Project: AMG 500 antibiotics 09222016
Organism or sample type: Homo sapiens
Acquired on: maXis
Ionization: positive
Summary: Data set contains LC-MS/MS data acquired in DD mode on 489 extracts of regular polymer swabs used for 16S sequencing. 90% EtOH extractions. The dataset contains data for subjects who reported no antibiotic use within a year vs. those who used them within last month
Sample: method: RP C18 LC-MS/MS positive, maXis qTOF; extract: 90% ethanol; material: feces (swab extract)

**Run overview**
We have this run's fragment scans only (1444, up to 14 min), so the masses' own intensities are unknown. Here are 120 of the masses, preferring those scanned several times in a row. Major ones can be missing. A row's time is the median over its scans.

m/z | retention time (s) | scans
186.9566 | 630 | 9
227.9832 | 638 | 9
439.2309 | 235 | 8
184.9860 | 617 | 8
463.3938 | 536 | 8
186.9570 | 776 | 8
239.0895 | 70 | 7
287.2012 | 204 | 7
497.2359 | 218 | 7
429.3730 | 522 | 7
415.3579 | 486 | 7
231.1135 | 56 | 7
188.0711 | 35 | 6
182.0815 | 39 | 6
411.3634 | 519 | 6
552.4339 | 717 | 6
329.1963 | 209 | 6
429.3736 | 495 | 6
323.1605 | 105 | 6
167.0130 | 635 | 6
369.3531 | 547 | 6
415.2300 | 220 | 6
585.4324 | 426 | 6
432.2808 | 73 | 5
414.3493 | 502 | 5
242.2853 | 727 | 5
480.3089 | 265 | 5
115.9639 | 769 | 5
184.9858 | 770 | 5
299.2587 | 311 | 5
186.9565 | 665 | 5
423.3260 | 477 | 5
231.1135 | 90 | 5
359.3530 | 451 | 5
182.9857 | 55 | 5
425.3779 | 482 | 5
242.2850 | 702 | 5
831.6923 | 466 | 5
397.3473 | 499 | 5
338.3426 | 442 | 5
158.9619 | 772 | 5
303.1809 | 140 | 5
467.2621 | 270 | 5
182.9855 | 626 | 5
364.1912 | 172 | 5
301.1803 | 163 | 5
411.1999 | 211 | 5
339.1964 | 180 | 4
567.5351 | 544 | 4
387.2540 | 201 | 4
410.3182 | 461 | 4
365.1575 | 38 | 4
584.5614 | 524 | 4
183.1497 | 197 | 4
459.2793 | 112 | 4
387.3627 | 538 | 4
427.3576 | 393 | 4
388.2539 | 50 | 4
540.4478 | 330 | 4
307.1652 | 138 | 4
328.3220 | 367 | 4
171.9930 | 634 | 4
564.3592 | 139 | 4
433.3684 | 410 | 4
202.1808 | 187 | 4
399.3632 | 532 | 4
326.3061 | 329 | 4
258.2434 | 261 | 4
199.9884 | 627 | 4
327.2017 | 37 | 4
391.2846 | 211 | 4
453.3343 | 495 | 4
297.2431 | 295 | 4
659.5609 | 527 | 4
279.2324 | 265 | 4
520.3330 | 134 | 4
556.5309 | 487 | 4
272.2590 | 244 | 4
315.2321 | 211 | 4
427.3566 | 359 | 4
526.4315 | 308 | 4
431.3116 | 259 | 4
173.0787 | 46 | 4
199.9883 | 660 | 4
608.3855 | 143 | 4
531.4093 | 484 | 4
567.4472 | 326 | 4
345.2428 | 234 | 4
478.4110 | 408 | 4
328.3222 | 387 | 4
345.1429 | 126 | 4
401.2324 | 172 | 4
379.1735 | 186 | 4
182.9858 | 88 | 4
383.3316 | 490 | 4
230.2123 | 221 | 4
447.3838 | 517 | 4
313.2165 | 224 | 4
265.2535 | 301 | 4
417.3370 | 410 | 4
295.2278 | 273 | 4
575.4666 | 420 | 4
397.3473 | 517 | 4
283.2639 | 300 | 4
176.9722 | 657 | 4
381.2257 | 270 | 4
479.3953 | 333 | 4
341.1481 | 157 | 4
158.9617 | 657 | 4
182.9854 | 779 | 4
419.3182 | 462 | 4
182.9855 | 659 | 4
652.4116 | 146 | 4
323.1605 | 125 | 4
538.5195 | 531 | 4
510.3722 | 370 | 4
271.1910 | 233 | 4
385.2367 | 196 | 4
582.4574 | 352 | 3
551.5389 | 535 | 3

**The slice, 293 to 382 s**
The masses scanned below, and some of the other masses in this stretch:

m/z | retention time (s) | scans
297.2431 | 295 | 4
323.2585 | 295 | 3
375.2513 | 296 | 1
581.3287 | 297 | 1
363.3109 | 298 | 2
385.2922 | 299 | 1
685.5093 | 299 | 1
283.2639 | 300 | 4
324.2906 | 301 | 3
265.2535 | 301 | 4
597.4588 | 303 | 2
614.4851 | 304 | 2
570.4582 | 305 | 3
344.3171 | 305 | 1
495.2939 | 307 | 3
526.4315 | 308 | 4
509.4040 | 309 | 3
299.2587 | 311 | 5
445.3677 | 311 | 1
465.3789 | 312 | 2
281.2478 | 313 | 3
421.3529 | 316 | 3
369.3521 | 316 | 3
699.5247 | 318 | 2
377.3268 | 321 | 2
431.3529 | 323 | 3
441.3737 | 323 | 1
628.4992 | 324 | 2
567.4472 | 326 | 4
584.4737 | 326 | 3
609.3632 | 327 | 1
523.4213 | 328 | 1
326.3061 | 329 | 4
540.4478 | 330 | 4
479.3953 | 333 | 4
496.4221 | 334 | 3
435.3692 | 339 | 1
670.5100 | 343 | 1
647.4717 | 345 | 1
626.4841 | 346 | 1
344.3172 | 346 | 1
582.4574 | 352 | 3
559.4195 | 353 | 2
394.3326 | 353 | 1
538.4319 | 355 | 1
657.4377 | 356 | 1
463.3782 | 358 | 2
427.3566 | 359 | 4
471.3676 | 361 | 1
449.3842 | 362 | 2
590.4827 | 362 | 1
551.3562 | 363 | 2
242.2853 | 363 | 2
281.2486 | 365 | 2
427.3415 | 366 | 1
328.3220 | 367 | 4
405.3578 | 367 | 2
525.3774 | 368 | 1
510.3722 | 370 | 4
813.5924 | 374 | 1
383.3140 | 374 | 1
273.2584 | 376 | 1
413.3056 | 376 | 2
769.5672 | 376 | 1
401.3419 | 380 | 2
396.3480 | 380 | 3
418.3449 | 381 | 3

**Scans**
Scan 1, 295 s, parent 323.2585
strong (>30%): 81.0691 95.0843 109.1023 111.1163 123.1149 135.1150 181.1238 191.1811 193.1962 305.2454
Composition C20H35O3+; not identified further. This scan alone may not settle the call.

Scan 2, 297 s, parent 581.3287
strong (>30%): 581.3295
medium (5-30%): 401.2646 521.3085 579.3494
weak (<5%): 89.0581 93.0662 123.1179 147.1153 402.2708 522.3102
Precursor loses C2H4O2 to 521.3085, C6H12O6 to 401.2646. No formula scored well. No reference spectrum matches.

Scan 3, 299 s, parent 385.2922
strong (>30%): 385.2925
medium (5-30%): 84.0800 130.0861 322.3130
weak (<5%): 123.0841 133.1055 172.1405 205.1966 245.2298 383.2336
Low-mass fragments fit 84.0800 C5H10N+. No formula scored well. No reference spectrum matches.

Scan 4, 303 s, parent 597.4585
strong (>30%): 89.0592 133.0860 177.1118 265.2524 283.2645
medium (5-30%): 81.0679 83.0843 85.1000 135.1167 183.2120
Ion C31H65O10+, likely [M+H]+ of C31H64O10; structure open. Estimated probability 0.94.
Possible structures for C31H64O10 [M+H]+ (probability):
CCCCCCCCCCCCCOCCOCCOCCOCCOCCOCCOCCOCCOCCO (0.22)
CC(C)CCCCCCCCCCOCCOCCOCCOCCOCCOCCOCCOCCOCCO (0.05)
other (0.73)
Peaks:
89.0592 C4H9O2+
133.0860 C6H13O3+
135.1167 C10H15+
177.1118 C8H17O4+
265.2524 C18H33O+
283.2645 C18H35O2+

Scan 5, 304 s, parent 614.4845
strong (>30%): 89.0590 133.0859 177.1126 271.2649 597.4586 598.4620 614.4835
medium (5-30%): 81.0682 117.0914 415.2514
Appears at about the same time as scan 4, and the two masses fit one molecule, C31H64O10, as [M+H]+ there and [M+NH4]+ here. Tentatively CCCCCCCCCCCCCOCCOCCOCCOCCOCCOCCOCCOCCOCCO or a related isomer (C31H64O10, [M+NH4]+). Estimated probability 0.51.
Possible structures for C31H64O10 [M+NH4]+ (probability):
CCCCCCCCCCCCCOCCOCCOCCOCCOCCOCCOCCOCCOCCO (0.37)
CC(C)CCCCCCCCCCOCCOCCOCCOCCOCCOCCOCCOCCOCCO (0.06)
CCCCCCCCCCC(C)COCCOCCOCCOCCOCCOCCOCCOCCOCCO (0.04)
other (0.53)
Peaks:
89.0590 C4H9O2+
117.0914 C6H13O2+
133.0859 C6H13O3+
177.1126 C8H17O4+
415.2514 C18H39O10+
597.4586 C31H65O10+ (loss of NH3)
614.4835 C31H68NO10+ precursor

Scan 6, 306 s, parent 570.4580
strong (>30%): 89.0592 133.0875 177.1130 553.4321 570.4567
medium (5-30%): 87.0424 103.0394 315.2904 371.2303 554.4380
Composition C29H64NO9+; not identified further. Estimated probability 0.97.
Peaks:
89.0592 C4H9O2+
103.0394 C4H7O3+
177.1130 C8H17O4+
553.4321 C29H61O9+ (loss of NH3)
570.4567 C29H64NO9+ precursor

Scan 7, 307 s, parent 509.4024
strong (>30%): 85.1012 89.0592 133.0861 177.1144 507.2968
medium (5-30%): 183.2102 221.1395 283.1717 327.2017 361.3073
Ion C27H57O8+, likely [M+H]+ of C27H56O8; structure open. Estimated probability 0.92.
Possible structures for C27H56O8 [M+H]+ (probability):
CCCCCCCCCCCCCOCCOCCOCCOCCOCCOCCOCCO (0.13)
CC(C)CCCCCCCCCCOCCOCCOCCOCCOCCOCCOCCO (0.09)
other (0.78)
Peaks:
85.1012 C6H13+
183.2102 C13H27+
327.2017 C14H31O8+

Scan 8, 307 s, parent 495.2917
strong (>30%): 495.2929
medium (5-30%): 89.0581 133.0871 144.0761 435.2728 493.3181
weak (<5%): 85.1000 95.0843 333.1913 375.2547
Ion formula probably C25H44NaO8+. This scan alone may not settle the call.

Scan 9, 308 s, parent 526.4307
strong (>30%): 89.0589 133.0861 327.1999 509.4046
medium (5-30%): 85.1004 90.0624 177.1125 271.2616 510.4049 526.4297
Comes out with scan 7, and together they fit one molecule, C27H56O8, as [M+H]+ there and [M+NH4]+ here. The ion is then C27H60NO8+.
Possible structures for C27H56O8 [M+NH4]+ (probability):
CCCCCCCCCCCCCOCCOCCOCCOCCOCCOCCOCCO (0.21)
CC(C)CCCCCCCCCCOCCOCCOCCOCCOCCOCCOCCO (0.13)
other (0.66)
Peaks:
85.1004 C6H13+
271.2616 C17H35O2+
327.1999 C14H31O8+
509.4046 C27H57O8+ (loss of NH3)
526.4297 C27H60NO8+ precursor

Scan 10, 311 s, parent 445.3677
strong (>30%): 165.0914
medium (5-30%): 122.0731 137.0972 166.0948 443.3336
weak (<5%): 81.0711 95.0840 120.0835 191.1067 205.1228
Ion C29H49O3+, likely [M+H]+ of C29H48O3; structure open. Estimated probability 0.83. Class: Prenol lipids.
Possible structures for C29H48O3 [M+H]+ (probability):
Cc1c(C)c2c(c(C)c1O)CCC(C)(CCCC(C)CCCC(C)CCCC(C)C=O)O2 (in silico) (0.08)
Cc1c(C)c2c(c(C)c1O)CC(=O)C(C)(CCCC(C)CCCC(C)CCCC(C)C)O2 (0.04)
Cc1c(C)c2c(c(C)c1O)CCC(C)(CCCC(C)CCCC(C)CCCC1(C)CO1)O2 (in silico) (0.04)
other (0.84)
Peaks:
165.0914 C10H13O2+

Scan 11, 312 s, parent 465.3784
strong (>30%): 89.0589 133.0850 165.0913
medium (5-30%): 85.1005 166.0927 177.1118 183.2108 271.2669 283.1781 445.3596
Ion C25H53O7+, likely [M+H]+ of C25H52O7; structure open. Estimated probability 0.72.
Possible structures for C25H52O7 [M+H]+ (probability):
CCCCCCCCCCCCCOCCOCCOCCOCCOCCOCCO (0.49)
CC(C)CCCCCCCCCCOCCOCCOCCOCCOCCOCCO (0.04)
other (0.47)
Peaks:
85.1005 C6H13+
165.0913 C10H13O2+
183.2108 C13H27+

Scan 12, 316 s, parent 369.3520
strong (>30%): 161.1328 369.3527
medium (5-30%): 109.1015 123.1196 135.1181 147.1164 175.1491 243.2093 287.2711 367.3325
Low-mass fragments fit 161.1328 C12H17+, 147.1164 C11H15+, 109.1015 C8H13+. No formula scored well. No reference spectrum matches.

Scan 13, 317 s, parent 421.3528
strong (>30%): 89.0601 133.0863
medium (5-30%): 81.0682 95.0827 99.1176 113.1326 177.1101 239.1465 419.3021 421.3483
Ion C23H49O6+, likely [M+H]+ of C23H48O6; structure open. This scan alone may not settle the call. Estimated probability 0.90.
Possible structures for C23H48O6 [M+H]+ (probability):
2-[2-[2-[2-(2-tridecoxyethoxy)ethoxy]ethoxy]ethoxy]ethanol, CCCCCCCCCCCCCOCCOCCOCCOCCOCCO (0.41)
CC(C)CC(C)CC(C)CC(C)COCCOCCOCCOCCOCCO (0.03)
CC(C)CC(C)CCCC(C)CCOCCOCCOCCOCCOCCO (0.03)
other (0.53)
Peaks:
99.1176 C7H15+
113.1326 C8H17+
421.3483 C23H49O6+ precursor

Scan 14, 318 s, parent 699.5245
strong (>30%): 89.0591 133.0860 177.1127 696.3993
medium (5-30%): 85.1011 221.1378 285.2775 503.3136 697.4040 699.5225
Ion C36H75O12+, likely [M+H]+ of C36H74O12; structure open. Estimated probability 0.90. Class: Organooxygen compounds.
Possible structures for C36H74O12 [M+H]+ (probability):
CCCCCCCCCCCCCCOCCOCCOCCOCCOCCOCCOCCOCCOCCOCCOCCO (0.47)
other (0.53)
Peaks:
85.1011 C6H13+
89.0591 C4H9O2+
133.0860 C6H13O3+
177.1127 C8H17O4+
221.1378 C10H21O5+
285.2775 C18H37O2+
699.5225 C36H75O12+ precursor

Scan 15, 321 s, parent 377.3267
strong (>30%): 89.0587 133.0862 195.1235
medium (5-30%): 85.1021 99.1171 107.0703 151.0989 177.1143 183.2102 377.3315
Ion C21H45O5+, likely [M+H]+ of C21H44O5; structure open. Estimated probability 0.95.
Possible structures for C21H44O5 [M+H]+ (probability):
2-[2-[2-(2-tridecoxyethoxy)ethoxy]ethoxy]ethanol, CCCCCCCCCCCCCOCCOCCOCCOCCO (0.43)
2-[2-[2-[2-(11-methyldodecoxy)ethoxy]ethoxy]ethoxy]ethanol, CC(C)CCCCCCCCCCOCCOCCOCCOCCO (0.05)
other (0.52)
Peaks:
99.1171 C7H15+
107.0703 C4H11O3+
183.2102 C13H27+
195.1235 C8H19O5+

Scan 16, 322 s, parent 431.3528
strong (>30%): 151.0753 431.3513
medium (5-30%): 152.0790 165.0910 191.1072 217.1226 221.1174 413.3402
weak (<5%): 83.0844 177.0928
Composition C28H47O3+; not identified further. Estimated probability 1.00.
Peaks:
151.0753 C9H11O2+
165.0910 C10H13O2+
191.1072 C12H15O2+
217.1226 C14H17O2+
221.1174 C13H17O3+
413.3402 C28H45O2+ (loss of H2O)
431.3513 C28H47O3+ precursor

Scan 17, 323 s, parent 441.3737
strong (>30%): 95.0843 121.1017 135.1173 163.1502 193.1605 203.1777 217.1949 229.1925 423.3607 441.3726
Composition C30H49O2+; not identified further.

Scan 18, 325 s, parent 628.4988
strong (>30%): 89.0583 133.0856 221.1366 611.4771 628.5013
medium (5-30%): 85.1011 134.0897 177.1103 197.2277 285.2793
Low-mass fragments fit 85.1011 C6H13+. No formula scored well. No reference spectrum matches.

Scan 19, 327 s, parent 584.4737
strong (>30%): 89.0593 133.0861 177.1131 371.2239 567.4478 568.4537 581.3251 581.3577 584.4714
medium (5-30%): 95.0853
Ion formula probably C30H66NO9+.

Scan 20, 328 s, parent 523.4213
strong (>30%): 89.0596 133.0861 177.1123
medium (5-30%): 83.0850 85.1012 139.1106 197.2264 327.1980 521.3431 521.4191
Ion C28H59O8+, likely [M+H]+ of C28H58O8; structure open. Estimated probability 0.93. Class: Organooxygen compounds.
Possible structures for C28H58O8 [M+H]+ (probability):
CCCCCCCCCCCCCCOCCOCCOCCOCCOCCOCCOCCO (0.47)
other (0.53)
Peaks:
83.0850 C6H11+
85.1012 C6H13+
197.2264 C14H29+

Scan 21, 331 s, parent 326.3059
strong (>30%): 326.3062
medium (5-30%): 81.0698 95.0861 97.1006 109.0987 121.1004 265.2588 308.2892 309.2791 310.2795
Composition C20H40NO2+; not identified further. Estimated probability 1.00.
Peaks:
81.0698 C6H9+
95.0861 C7H11+
97.1006 C7H13+
121.1004 C9H13+
309.2791 C20H37O2+ (loss of NH3)
326.3062 C20H40NO2+ precursor

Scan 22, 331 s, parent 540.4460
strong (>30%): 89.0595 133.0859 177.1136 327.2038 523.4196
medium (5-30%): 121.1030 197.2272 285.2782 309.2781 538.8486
Elutes with scan 20, and the two masses fit one molecule, C28H58O8, as [M+H]+ there and [M+NH4]+ here. That would make the ion C28H62NO8+.
Peaks:
197.2272 C14H29+
285.2782 C18H37O2+
523.4196 C28H59O8+ (loss of NH3)

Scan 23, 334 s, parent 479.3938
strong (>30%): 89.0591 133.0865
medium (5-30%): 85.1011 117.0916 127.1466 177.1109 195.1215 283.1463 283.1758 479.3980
Tentatively 3,6,9,12,15,18-Hexaoxadotriacontan-1-ol, CCCCCCCCCCCCCCOCCOCCOCCOCCOCCOCCO or a related isomer (C26H54O7, [M+H]+). Estimated probability 0.53.
Peaks:
85.1011 C6H13+
117.0916 C6H13O2+
195.1215 C8H19O5+
283.1758 C12H27O7+
479.3980 C26H55O7+ precursor

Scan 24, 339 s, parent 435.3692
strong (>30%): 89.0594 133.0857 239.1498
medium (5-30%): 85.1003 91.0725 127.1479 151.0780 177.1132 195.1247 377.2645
Level 3: related to the [M+H]+ ion of Laureth-5, CCCCCCCCCCCCOCCOCCOCCOCCOCCO, with +C2H4 (+28.0313 Da). (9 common, 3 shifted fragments) That gives C24H50O6 ([M+H]+). The link is tentative.
Peaks:
85.1003 C6H13+
127.1479 C9H19+
239.1498 C10H23O6+

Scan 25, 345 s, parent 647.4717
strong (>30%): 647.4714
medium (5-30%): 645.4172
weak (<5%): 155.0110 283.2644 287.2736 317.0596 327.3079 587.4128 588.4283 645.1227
Ion formula probably C33H68NaO10+. This ion alone may not settle the call.

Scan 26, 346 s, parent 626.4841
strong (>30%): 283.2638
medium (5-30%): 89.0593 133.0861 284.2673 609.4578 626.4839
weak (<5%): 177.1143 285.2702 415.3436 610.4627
Tentatively CCCCCCCCCCCCCCCC(=O)OCCOCCOCCOCCOCCOCCOCCOCCO or a related isomer (C32H64O10, [M+NH4]+). Estimated probability 0.69.
Peaks:
89.0593 C4H9O2+
133.0861 C6H13O3+
283.2638 C18H35O2+
609.4578 C32H65O10+ (loss of NH3)
626.4839 C32H68NO10+ precursor

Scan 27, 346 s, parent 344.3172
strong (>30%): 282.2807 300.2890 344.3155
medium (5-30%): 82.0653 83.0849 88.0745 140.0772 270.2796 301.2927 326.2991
Low-mass fragments fit 83.0849 C6H11+, 82.0653 C5H8N+. No formula scored well. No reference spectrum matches.

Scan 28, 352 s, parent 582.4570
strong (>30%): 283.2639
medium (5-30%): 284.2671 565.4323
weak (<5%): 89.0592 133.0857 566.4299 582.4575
Likely CCCCCCCCCCCCCCCC(=O)OCCOCCOCCOCCOCCOCCOCCO or a close isomer (C30H60O9, [M+NH4]+). Estimated probability 0.75.
Peaks:
89.0592 C4H9O2+
283.2639 C18H35O2+
565.4323 C30H61O9+ (loss of NH3)
582.4575 C30H64NO9+ precursor

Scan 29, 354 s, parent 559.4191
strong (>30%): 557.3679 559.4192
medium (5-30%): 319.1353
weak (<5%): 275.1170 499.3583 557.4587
Composition C29H60NaO8+; not identified further. This ion alone may not settle the call.

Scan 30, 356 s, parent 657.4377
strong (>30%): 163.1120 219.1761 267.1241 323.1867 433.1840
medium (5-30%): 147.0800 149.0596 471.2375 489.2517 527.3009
Tentatively CC(C)(C)c1cc(CCC(=O)OCC(CO)(CO)COC(=O)CCc2cc(C(C)(C)C)c(O)c(C(C)(C)C)c2)cc(C(C)(C)C)c1O (C39H60O8, [M+H]+). Estimated probability 0.62. Class: Benzene and substituted derivatives.
Possible structures for C39H60O8 [M+H]+ (probability):
CC(C)(C)c1cc(CCC(=O)OCC(CO)(CO)COC(=O)CCc2cc(C(C)(C)C)c(O)c(C(C)(C)C)c2)cc(C(C)(C)C)c1O (0.62)
CC(C)(C)c1cc(CCC(=O)OCC(C)(COC(=O)CCc2cc(C(C)(C)C)c(O)c(C(C)(C)C)c2)C(O)O)cc(C(C)(C)C)c1O (0.07)
other (0.31)
Peaks:
147.0800 C10H11O+
149.0596 C9H9O2+
163.1120 C11H15O+
323.1867 C18H27O5+
433.1840 C23H29O8+
471.2375 C27H35O7+
527.3009 C31H43O7+

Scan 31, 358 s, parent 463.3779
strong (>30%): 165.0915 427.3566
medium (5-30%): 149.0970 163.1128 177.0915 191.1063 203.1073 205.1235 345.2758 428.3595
Tentatively Cc1c(C)c2c(c(C)c1O)CCC(C)(CCCC(C)CCCC(C)(O)CCCC(C)(C)O)O2 or a related isomer (C29H50O4, [M+H]+). Estimated probability 0.51.
Possible structures for C29H50O4 [M+H]+ (probability):
Cc1c(C)c2c(c(C)c1O)CCC(C)(CCCC(C)CCCC(C)(O)CCCC(C)(C)O)O2 (0.37)
CC1=C(C)C(=O)C(CCC(C)(O)CCCC(C)CCCC(C)CCCC(C)(C)O)=C(C)C1=O (0.10)
Cc1c(C)c2c(c(C)c1O)CCC(C)(CCCC(C)CC(O)CC(C)CCCC(C)(C)O)O2 (0.09)
Cc1c(C)c2c(c(C)c1O)CC(O)C(C)(CCCC(C)CCCC(C)CCCC(C)CO)O2 (in silico) (0.04)
other (0.40)
Peaks:
165.0915 C10H13O2+
177.0915 C11H13O2+
191.1063 C12H15O2+
203.1073 C13H15O2+
427.3566 C29H47O2+ (loss of 2 H2O)

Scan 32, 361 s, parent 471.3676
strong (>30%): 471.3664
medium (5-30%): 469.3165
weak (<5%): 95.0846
Ion formula probably C25H52NaO6+. This ion alone may not settle the call.

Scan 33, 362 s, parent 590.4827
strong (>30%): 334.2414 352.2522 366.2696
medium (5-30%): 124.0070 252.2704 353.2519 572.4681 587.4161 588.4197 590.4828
Ion C33H68NO5S+, likely [M+H]+ of C33H67NO5S; structure open. Estimated probability 0.96. Class: Fatty Acyls.
Possible structures for C33H67NO5S [M+H]+ (probability):
2-(hexadecanoylamino)-3-hydroxyheptadecane-1-sulfonic acid, CCCCCCCCCCCCCCCC(=O)NC(CS(=O)(=O)O)C(O)CCCCCCCCCCCCCC (0.18)
other (0.82)
Peaks:
124.0070 C2H6NO3S+
334.2414 C17H36NO3S+
352.2522 C17H38NO4S+
572.4681 C33H66NO4S+ (loss of H2O)
590.4828 C33H68NO5S+ precursor

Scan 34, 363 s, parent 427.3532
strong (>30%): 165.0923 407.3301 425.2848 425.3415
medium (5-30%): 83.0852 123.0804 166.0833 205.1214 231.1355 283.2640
Comes out with scan 31, and together they fit one molecule, C29H50O4, as [M+H]+ there and [M+H-2H2O]+ here. Without that clue: Low-mass fragments fit 83.0852 C6H11+. No formula scored well. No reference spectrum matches.

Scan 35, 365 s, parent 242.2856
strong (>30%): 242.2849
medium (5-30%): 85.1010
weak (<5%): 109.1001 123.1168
Composition C16H36N+; not identified further. Estimated probability 0.92.
Peaks:
85.1010 C6H13+
242.2849 C16H36N+ precursor

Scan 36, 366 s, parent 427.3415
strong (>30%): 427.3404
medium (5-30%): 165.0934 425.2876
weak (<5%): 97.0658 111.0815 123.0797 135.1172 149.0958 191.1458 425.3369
Ion formula probably C23H48NaO5+. This ion alone may not settle the call.

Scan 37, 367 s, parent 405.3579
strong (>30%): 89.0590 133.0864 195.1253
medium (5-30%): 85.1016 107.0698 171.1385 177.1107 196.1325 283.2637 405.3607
Tentatively 2-[2-[2-(2-pentadecoxyethoxy)ethoxy]ethoxy]ethanol, CCCCCCCCCCCCCCCOCCOCCOCCOCCO or a related isomer (C23H48O5, [M+H]+). This scan alone may not settle the call. Estimated probability 0.63.
Peaks:
85.1016 C6H13+
107.0698 C4H11O3+
171.1385 C10H19O2+
405.3607 C23H49O5+ precursor

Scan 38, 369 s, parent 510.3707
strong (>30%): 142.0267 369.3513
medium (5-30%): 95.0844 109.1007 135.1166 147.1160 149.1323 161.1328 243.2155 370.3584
[M+H]+ of C29H52NO4P; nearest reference CC12CCC(OP(=O)(O)OCCN)CC1=CCC1C2CCC2(C)C(C(C)CCCC(C)C)CCC12, or a close isomer.
Peaks:
109.1007 C8H13+
135.1166 C10H15+
142.0267 C2H9NO4P+
147.1160 C11H15+
149.1323 C11H17+
161.1328 C12H17+
369.3513 C27H45+

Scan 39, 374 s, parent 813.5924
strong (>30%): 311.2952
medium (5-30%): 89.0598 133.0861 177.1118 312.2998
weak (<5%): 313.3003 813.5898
Tentatively CCCCCCCCCCCCCCCCCC(=O)OCCOCCOCCOCCOCCOCCOCCOCCOCCOCCOCCOCCO or a related isomer (C42H84O14, [M+H]+). Estimated probability 0.68.
Peaks:
89.0598 C4H9O2+
133.0861 C6H13O3+
177.1118 C8H17O4+
311.2952 C20H39O2+
813.5898 C42H85O14+ precursor

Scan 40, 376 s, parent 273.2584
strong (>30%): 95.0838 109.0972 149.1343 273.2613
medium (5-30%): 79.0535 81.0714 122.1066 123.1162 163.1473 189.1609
Low-mass fragments fit 163.1473 C12H19+, 123.1162 C9H15+, 79.0535 C6H7+. No formula scored well. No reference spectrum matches.

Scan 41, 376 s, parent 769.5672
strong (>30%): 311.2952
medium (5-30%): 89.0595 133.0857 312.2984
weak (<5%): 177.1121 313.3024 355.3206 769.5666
Tentatively CCCCCCCCCCCCCCCCCC(=O)OCCOCCOCCOCCOCCOCCOCCOCCOCCOCCOCCO or a related isomer (C40H80O13, [M+H]+). Estimated probability 0.67.
Peaks:
89.0595 C4H9O2+
133.0857 C6H13O3+
177.1121 C8H17O4+
311.2952 C20H39O2+
769.5666 C40H81O13+ precursor

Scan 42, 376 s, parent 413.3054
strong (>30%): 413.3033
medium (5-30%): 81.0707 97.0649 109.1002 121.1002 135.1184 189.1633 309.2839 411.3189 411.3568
Ion formula probably C27H41O3+.

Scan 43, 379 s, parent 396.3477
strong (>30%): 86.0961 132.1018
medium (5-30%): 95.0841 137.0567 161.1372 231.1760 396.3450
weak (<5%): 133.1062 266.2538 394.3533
Ion C24H46NO3+, likely [M+H]+ of C24H45NO3; structure open. This scan alone may not settle the call. Estimated probability 0.92.
Peaks:
86.0961 C5H12N+
132.1018 C6H14NO2+
396.3450 C24H46NO3+ precursor

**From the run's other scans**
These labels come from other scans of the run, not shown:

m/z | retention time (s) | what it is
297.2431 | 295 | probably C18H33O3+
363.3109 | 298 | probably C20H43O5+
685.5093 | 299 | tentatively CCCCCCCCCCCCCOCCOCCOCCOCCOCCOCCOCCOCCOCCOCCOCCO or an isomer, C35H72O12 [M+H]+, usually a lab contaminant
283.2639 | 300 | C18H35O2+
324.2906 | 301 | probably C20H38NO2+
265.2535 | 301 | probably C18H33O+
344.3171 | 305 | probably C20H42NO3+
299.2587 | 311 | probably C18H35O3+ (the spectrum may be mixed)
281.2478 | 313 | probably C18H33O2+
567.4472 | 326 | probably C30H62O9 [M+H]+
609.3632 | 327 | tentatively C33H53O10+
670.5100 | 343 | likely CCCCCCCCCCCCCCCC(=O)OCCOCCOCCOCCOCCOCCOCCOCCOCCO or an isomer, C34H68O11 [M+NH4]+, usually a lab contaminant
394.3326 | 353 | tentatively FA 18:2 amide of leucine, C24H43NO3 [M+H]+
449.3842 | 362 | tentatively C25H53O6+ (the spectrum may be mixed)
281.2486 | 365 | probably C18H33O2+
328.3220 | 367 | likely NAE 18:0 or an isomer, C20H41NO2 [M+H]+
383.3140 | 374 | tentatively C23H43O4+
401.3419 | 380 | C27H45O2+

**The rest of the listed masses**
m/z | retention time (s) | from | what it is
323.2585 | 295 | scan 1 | probably C20H35O3+
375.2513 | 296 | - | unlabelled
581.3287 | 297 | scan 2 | unlabelled
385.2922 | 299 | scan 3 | unlabelled
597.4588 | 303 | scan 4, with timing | probably [M+H]+ of the molecule that gives 614.4851 (tentatively CCCCCCCCCCCCCOCCOCCOCCOCCOCCOCCOCCOCCOCCO or an isomer), usually a lab contaminant
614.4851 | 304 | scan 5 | tentatively CCCCCCCCCCCCCOCCOCCOCCOCCOCCOCCOCCOCCOCCO or an isomer, C31H64O10 [M+NH4]+, usually a lab contaminant
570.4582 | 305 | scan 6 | C29H64NO9+
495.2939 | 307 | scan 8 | tentatively C25H44NaO8+
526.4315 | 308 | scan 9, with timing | probably [M+NH4]+ of the molecule that gives 509.4040 (C27H56O8)
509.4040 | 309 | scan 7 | probably C27H56O8 [M+H]+
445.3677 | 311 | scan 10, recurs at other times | probably C29H48O3 [M+H]+ (perhaps background, or a peak's tail)
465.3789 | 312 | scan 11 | probably C25H52O7 [M+H]+
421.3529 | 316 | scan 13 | probably C23H48O6 [M+H]+
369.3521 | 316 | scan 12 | unlabelled
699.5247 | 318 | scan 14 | probably C36H74O12 [M+H]+
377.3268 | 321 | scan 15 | probably C21H44O5 [M+H]+
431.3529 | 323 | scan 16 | C28H47O3+
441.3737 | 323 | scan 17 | probably C30H49O2+
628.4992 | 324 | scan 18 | unlabelled
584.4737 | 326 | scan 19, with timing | probably [M+NH4]+ of the molecule that gives 567.4472 (C30H62O9)
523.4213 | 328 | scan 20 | probably C28H58O8 [M+H]+
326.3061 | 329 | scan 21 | C20H40NO2+
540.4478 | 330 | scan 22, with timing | probably [M+NH4]+ of the molecule that gives 523.4213 (C28H58O8)
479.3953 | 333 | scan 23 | tentatively 3,6,9,12,15,18-Hexaoxadotriacontan-1-ol or an isomer, C26H54O7 [M+H]+, usually a lab contaminant
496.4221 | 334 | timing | probably [M+NH4]+ of the molecule that gives 479.3953 (tentatively 3,6,9,12,15,18-Hexaoxadotriacontan-1-ol or an isomer), usually a lab contaminant
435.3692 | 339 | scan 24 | probably C24H50O6 [M+H]+
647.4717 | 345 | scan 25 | tentatively C33H68NaO10+
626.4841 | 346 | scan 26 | tentatively CCCCCCCCCCCCCCCC(=O)OCCOCCOCCOCCOCCOCCOCCOCCO or an isomer, C32H64O10 [M+NH4]+, usually a lab contaminant
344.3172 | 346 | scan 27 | unlabelled
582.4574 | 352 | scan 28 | likely CCCCCCCCCCCCCCCC(=O)OCCOCCOCCOCCOCCOCCOCCO or an isomer, C30H60O9 [M+NH4]+, usually a lab contaminant
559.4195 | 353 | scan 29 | probably C29H60NaO8+
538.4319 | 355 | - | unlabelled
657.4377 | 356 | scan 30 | tentatively CC(C)(C)c1cc(CCC(=O)OCC(CO)(CO)COC(=O)CCc2cc(C(C)(C)C)c(O)c(C(C)(C)C)c2)cc(C(C)(C)C)c1O, C39H60O8 [M+H]+, usually a lab contaminant
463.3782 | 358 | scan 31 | tentatively Cc1c(C)c2c(c(C)c1O)CCC(C)(CCCC(C)CCCC(C)(O)CCCC(C)(C)O)O2 or an isomer, C29H50O4 [M+H]+
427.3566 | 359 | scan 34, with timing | probably [M+H-2H2O]+ of the molecule that gives 463.3782 (C29H50O4)
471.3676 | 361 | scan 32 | tentatively C25H52NaO6+
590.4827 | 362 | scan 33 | probably C33H67NO5S [M+H]+
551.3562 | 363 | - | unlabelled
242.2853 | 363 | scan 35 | C16H36N+
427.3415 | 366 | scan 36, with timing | probably [M+Na]+ of the molecule that gives 405.3578 (C23H48O5), usually a lab contaminant
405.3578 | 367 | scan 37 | tentatively 2-[2-[2-(2-pentadecoxyethoxy)ethoxy]ethoxy]ethanol or an isomer, C23H48O5 [M+H]+, usually a lab contaminant
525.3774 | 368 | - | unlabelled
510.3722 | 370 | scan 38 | tentatively CC(C)CCCC(C)C1CCC2C3CC=C4CC(OP(=O)(O)OCCN)CCC4(C)C3CCC12C or an isomer, C29H52NO4P [M+H]+
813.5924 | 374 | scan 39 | tentatively CCCCCCCCCCCCCCCCCC(=O)OCCOCCOCCOCCOCCOCCOCCOCCOCCOCCOCCOCCO or an isomer, C42H84O14 [M+H]+, usually a lab contaminant
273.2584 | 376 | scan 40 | unlabelled
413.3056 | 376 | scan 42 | tentatively C27H41O3+
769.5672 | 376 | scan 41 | tentatively CCCCCCCCCCCCCCCCCC(=O)OCCOCCOCCOCCOCCOCCOCCOCCOCCOCCOCCO or an isomer, C40H80O13 [M+H]+, usually a lab contaminant
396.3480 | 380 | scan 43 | probably C24H45NO3 [M+H]+
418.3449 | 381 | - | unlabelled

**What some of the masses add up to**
- At 304 s, 2 masses probably come from one molecule, tentatively CCCCCCCCCCCCCOCCOCCOCCOCCOCCOCCOCCOCCOCCO or an isomer (C31H64O10), usually a lab contaminant: 614.4851 [M+NH4]+ and 597.4588 [M+H]+.
- At 309 s, 2 masses probably come from one molecule, C27H56O8: 509.4040 [M+H]+ and 526.4315 [M+NH4]+.
- At 326 s, 2 masses probably come from one molecule, C30H62O9: 567.4472 [M+H]+ and 584.4737 [M+NH4]+.
- At 328 s, 2 masses probably come from one molecule, C28H58O8: 523.4213 [M+H]+ and 540.4478 [M+NH4]+.
- At 333 s, 2 masses probably come from one molecule, tentatively 3,6,9,12,15,18-Hexaoxadotriacontan-1-ol or an isomer (C26H54O7), usually a lab contaminant: 479.3953 [M+H]+ and 496.4221 [M+NH4]+.
- At 358 s, 2 masses probably come from one molecule, tentatively Cc1c(C)c2c(c(C)c1O)CCC(C)(CCCC(C)CCCC(C)(O)CCCC(C)(C)O)O2 or an isomer (C29H50O4): 463.3782 [M+H]+ and 427.3566 [M+H-2H2O]+.
- At 367 s, 2 masses probably come from one molecule, tentatively 2-[2-[2-(2-pentadecoxyethoxy)ethoxy]ethoxy]ethanol or an isomer (C23H48O5), usually a lab contaminant: 405.3578 [M+H]+ and 427.3415 [M+Na]+.